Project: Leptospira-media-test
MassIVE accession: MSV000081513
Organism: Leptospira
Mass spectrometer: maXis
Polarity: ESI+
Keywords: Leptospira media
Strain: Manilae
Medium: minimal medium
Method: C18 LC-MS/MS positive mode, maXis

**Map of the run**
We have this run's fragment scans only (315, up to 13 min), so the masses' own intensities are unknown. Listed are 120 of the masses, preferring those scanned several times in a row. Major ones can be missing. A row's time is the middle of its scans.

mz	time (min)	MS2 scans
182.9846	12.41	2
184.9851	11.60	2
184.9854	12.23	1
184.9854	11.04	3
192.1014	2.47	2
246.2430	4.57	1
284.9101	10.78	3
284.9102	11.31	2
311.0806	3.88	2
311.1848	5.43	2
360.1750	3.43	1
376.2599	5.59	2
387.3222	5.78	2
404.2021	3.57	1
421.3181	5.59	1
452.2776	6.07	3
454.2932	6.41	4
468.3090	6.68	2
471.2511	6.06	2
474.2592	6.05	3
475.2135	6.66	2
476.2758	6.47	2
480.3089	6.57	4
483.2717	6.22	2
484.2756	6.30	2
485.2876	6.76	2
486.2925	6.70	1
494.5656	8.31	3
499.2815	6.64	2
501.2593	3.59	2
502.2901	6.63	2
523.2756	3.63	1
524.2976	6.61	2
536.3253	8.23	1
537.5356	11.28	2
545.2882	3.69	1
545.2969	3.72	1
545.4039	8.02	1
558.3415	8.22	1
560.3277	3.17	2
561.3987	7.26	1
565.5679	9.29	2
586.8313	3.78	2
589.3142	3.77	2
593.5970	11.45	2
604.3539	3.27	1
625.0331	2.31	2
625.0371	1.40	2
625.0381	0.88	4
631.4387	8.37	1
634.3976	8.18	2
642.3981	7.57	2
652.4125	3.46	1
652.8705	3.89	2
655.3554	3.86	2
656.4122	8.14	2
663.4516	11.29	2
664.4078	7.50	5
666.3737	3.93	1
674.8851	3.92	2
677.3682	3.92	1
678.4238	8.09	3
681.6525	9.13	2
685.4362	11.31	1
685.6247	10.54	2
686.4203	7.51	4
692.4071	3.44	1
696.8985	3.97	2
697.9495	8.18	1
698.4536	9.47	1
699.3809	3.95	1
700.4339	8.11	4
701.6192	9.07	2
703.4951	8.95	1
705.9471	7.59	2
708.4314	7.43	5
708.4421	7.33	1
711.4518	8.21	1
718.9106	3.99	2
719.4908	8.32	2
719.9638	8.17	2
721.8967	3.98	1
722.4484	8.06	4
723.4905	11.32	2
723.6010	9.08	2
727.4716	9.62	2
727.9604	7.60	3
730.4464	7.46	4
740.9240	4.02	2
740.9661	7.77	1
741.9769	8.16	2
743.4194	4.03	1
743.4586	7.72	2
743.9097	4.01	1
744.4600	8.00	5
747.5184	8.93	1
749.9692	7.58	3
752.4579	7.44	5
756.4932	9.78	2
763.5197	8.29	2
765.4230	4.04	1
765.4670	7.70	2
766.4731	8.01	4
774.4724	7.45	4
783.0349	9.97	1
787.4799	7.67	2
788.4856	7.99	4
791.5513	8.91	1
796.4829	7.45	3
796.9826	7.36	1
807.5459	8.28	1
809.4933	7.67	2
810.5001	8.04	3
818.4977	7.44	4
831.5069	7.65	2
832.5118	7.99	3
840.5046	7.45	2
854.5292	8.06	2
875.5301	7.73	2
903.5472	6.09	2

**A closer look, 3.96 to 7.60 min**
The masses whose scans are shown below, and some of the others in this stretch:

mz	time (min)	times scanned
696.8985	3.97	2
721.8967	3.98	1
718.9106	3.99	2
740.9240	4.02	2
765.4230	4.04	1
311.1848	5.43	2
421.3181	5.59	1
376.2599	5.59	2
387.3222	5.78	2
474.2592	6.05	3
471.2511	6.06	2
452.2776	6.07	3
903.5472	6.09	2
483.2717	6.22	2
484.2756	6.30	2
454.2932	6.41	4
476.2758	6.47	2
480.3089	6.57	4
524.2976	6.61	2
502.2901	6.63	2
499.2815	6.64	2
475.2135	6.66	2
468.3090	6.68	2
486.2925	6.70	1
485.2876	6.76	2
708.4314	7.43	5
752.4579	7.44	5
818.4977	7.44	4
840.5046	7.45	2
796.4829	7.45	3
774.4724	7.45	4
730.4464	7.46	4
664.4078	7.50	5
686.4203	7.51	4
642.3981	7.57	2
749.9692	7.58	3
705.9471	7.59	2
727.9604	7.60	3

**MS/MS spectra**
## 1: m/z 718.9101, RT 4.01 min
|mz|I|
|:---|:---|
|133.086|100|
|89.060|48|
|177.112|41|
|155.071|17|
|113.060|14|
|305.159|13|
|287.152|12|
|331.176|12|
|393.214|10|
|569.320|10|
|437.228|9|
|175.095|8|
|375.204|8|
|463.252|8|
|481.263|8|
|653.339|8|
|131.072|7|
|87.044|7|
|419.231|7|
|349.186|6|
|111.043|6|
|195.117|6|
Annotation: Small ions: 155.071 C8H11O3+, 113.060 C6H9O2+, 89.060 C4H9O2+, 87.044 C4H7O2+.

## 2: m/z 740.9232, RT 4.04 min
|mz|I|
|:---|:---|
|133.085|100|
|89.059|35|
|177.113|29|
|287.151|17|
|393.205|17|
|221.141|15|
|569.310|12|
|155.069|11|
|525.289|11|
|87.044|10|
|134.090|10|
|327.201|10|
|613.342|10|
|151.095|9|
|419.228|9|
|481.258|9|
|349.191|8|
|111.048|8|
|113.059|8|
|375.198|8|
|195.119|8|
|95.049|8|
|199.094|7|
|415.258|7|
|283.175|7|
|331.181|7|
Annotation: Small ions: 89.059 C4H9O2+, 87.044 C4H7O2+.

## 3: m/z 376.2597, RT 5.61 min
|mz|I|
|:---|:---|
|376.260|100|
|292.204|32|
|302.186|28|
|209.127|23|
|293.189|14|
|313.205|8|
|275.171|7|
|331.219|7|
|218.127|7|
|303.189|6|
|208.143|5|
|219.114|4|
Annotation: The ion is C21H34N3O3+.

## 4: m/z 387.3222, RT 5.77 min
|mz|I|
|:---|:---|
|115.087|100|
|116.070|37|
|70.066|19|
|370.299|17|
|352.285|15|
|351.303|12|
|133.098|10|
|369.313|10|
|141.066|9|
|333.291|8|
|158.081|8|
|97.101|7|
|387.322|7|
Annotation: [M+H]+ of C21H42N2O4; a weak lead is 3-hydroxyhexadecanoyl ornithine, CCCCCCCCCCCCCC(O)CC(=O)NC(CCCN)C(=O)O or something close to it. Likely class: Carboxylic acids and derivatives.
Assigned peaks: 70.066: C4H8N+ | 97.101: C7H13+ | 115.087: C5H11N2O+ | 116.070: C5H10NO2+ | 141.066: C6H9N2O2+ | 158.081: C7H12NO3+ | 333.291: C21H37N2O+ (3 H2O lost) | 351.303: C21H39N2O2+ (2 H2O lost) | 352.285: C21H38NO3+ (H2O + NH3 lost) | 387.322: precursor

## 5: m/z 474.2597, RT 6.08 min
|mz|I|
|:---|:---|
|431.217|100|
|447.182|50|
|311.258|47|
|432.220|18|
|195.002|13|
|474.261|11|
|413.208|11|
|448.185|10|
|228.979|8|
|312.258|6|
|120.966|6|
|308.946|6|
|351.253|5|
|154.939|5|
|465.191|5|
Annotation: Tentatively the lipid LPE 16:1 (C21H42NO7P, [M+Na]+).
Assigned peaks: 195.002: C3H9NaO6P+ | 311.258: C19H35O3+ | 413.208: C19H35NaO6P+ (C2H7NO lost) | 431.217: C19H37NaO7P+ (C2H5N lost) | 474.261: precursor

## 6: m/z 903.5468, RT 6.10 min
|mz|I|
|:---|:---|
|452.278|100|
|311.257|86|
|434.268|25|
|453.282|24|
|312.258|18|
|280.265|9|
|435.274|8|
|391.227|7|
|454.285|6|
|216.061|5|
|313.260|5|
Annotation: Appears at about the same time as scan 5, and the two masses fit one molecule, C21H42NO7P, as [M+Na]+ there and [2M+H]+ here. So this ion is probably C42H85N2O14P2+.
Assigned peaks: 280.265: C18H34NO+ | 311.257: C19H35O3+

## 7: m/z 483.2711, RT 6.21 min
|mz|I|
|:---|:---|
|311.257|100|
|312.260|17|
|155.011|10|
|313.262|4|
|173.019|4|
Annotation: Tentatively the lipid LPG 16:1 (C22H43O9P, [M+H]+).
Assigned peaks: 155.011: C3H8O5P+ | 311.257: C19H35O3+

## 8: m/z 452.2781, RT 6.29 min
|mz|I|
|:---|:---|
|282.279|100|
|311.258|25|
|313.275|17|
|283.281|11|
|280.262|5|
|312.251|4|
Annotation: This mass peaks at the same time as that of scan 5, and together they fit one molecule, C21H42NO7P, as [M+Na]+ there and [M+H]+ here. Likely the lipid LPE 16:1 (C21H42NO7P, [M+H]+). This scan alone may not settle the call.
Assigned peaks: 280.262: C18H34NO+ | 282.279: C18H36NO+ | 311.258: C19H35O3+ | 313.275: C19H37O3+

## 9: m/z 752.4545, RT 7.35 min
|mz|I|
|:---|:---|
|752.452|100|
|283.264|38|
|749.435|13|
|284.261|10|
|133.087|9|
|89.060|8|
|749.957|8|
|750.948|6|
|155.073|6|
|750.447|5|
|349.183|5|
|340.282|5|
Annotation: Small ions: 89.060 C4H9O2+.

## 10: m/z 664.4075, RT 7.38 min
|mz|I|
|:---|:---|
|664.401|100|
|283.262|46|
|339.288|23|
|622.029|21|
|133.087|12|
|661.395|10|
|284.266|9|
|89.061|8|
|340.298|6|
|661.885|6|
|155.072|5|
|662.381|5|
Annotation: Losses from the precursor: C12H20O10 to 340.298. Small ions: 89.061 C4H9O2+.

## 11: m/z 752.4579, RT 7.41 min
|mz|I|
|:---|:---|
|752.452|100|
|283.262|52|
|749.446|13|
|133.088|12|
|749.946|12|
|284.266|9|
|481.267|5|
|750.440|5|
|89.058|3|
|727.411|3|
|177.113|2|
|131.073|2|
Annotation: Tentative formulas, best first: C40H66NO12+, score 0.11.

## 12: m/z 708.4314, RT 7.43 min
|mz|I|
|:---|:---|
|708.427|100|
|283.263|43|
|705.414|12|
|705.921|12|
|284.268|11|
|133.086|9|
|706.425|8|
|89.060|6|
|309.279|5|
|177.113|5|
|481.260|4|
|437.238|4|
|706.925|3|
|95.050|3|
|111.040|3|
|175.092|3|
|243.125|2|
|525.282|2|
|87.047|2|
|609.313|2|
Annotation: Small ions: 95.050 C6H7O+, 89.060 C4H9O2+.

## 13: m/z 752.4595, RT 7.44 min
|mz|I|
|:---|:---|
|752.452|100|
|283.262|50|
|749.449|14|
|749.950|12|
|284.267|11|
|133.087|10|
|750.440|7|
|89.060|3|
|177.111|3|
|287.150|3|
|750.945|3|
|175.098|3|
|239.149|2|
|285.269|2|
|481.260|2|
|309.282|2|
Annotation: Small ions: 89.060 C4H9O2+.

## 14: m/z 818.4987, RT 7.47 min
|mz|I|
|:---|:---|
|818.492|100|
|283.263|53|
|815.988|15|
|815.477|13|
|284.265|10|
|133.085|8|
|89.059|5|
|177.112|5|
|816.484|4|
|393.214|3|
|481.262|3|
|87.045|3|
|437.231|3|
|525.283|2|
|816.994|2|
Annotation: Small ions: 89.059 C4H9O2+, 87.045 C4H7O2+.

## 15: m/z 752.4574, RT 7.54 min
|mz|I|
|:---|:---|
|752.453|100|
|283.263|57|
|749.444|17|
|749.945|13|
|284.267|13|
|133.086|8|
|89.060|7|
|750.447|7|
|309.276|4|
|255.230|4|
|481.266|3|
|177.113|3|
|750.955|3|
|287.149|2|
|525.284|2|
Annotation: Small ions: 89.060 C4H9O2+.

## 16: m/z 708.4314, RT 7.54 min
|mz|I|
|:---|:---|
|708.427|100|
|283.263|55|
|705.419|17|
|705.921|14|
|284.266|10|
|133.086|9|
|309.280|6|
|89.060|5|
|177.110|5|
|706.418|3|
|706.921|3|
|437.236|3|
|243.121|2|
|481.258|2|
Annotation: Small ions: 89.060 C4H9O2+.

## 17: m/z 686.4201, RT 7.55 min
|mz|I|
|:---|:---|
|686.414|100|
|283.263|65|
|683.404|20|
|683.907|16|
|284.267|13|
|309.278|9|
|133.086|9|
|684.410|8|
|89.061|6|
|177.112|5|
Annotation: Small ions: 89.061 C4H9O2+.

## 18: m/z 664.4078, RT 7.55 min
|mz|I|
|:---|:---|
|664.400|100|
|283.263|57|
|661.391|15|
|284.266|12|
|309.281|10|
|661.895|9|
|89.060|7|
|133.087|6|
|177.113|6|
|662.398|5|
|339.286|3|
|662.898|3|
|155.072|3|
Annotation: Small ions: 89.060 C4H9O2+.

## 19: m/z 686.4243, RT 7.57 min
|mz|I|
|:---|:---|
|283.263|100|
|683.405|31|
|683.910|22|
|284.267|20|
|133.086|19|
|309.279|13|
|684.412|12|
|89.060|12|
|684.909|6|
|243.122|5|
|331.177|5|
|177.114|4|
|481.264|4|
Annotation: Small ions: 89.060 C4H9O2+.

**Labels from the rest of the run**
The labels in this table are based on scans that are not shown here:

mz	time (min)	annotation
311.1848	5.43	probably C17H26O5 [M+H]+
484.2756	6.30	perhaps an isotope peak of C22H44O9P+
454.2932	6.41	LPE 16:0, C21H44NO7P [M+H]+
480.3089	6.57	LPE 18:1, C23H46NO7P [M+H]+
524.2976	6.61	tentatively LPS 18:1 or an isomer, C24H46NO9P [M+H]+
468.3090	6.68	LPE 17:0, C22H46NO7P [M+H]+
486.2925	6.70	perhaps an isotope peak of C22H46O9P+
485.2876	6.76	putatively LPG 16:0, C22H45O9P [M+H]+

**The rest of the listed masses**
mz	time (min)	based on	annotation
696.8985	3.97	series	probably an ethoxylated polymer, one of a series 44.026 Da apart in neutral mass
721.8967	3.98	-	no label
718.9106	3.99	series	probably an ethoxylated polymer, one of a series 44.026 Da apart in neutral mass
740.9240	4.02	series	probably an ethoxylated polymer, one of a series 44.026 Da apart in neutral mass
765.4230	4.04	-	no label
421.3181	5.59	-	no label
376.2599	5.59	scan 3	probably C21H34N3O3+
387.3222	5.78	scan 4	tentatively 3-hydroxyhexadecanoyl ornithine or an isomer, C21H42N2O4 [M+H]+
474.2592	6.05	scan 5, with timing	probably [M+Na]+ of the molecule that gives 452.2776 (likely LPE 16:1)
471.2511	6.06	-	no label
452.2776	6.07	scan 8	likely LPE 16:1, C21H42NO7P [M+H]+
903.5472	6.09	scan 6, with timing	probably [2M+H]+ of the molecule that gives 452.2776 (likely LPE 16:1)
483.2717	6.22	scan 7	tentatively LPG 16:1, C22H43O9P [M+H]+
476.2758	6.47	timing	probably [M+Na]+ of the molecule that gives 454.2932 (LPE 16:0)
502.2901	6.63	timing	probably [M+Na]+ of the molecule that gives 480.3089 (LPE 18:1)
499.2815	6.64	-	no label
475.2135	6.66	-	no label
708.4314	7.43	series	probably an ethoxylated polymer, one of a series 44.026 Da apart in neutral mass
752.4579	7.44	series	probably an ethoxylated polymer, one of a series 44.026 Da apart in neutral mass
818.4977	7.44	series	probably an ethoxylated polymer, one of a series 44.026 Da apart in neutral mass
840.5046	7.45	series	probably an ethoxylated polymer, one of a series 44.026 Da apart in neutral mass
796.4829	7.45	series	probably an ethoxylated polymer, one of a series 44.026 Da apart in neutral mass
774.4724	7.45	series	probably an ethoxylated polymer, one of a series 44.026 Da apart in neutral mass
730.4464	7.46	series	probably an ethoxylated polymer, one of a series 44.026 Da apart in neutral mass
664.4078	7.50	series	probably an ethoxylated polymer, one of a series 44.026 Da apart in neutral mass
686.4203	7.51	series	probably an ethoxylated polymer, one of a series 44.026 Da apart in neutral mass
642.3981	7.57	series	probably an ethoxylated polymer, one of a series 44.026 Da apart in neutral mass
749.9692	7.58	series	probably an ethoxylated polymer, one of a series 44.026 Da apart in neutral mass
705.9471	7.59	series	probably an ethoxylated polymer, one of a series 44.026 Da apart in neutral mass
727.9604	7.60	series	probably an ethoxylated polymer, one of a series 44.026 Da apart in neutral mass

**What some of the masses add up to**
- At 6.07 min, 3 masses probably come from one molecule, likely LPE 16:1 (C21H42NO7P): 452.2776 [M+H]+, 474.2592 [M+Na]+ and 903.5472 [2M+H]+.
- At 6.41 min, 2 masses probably come from one molecule, LPE 16:0 (C21H44NO7P): 454.2932 [M+H]+ and 476.2758 [M+Na]+.
- At 6.57 min, 2 masses probably come from one molecule, LPE 18:1 (C23H46NO7P): 480.3089 [M+H]+ and 502.2901 [M+Na]+.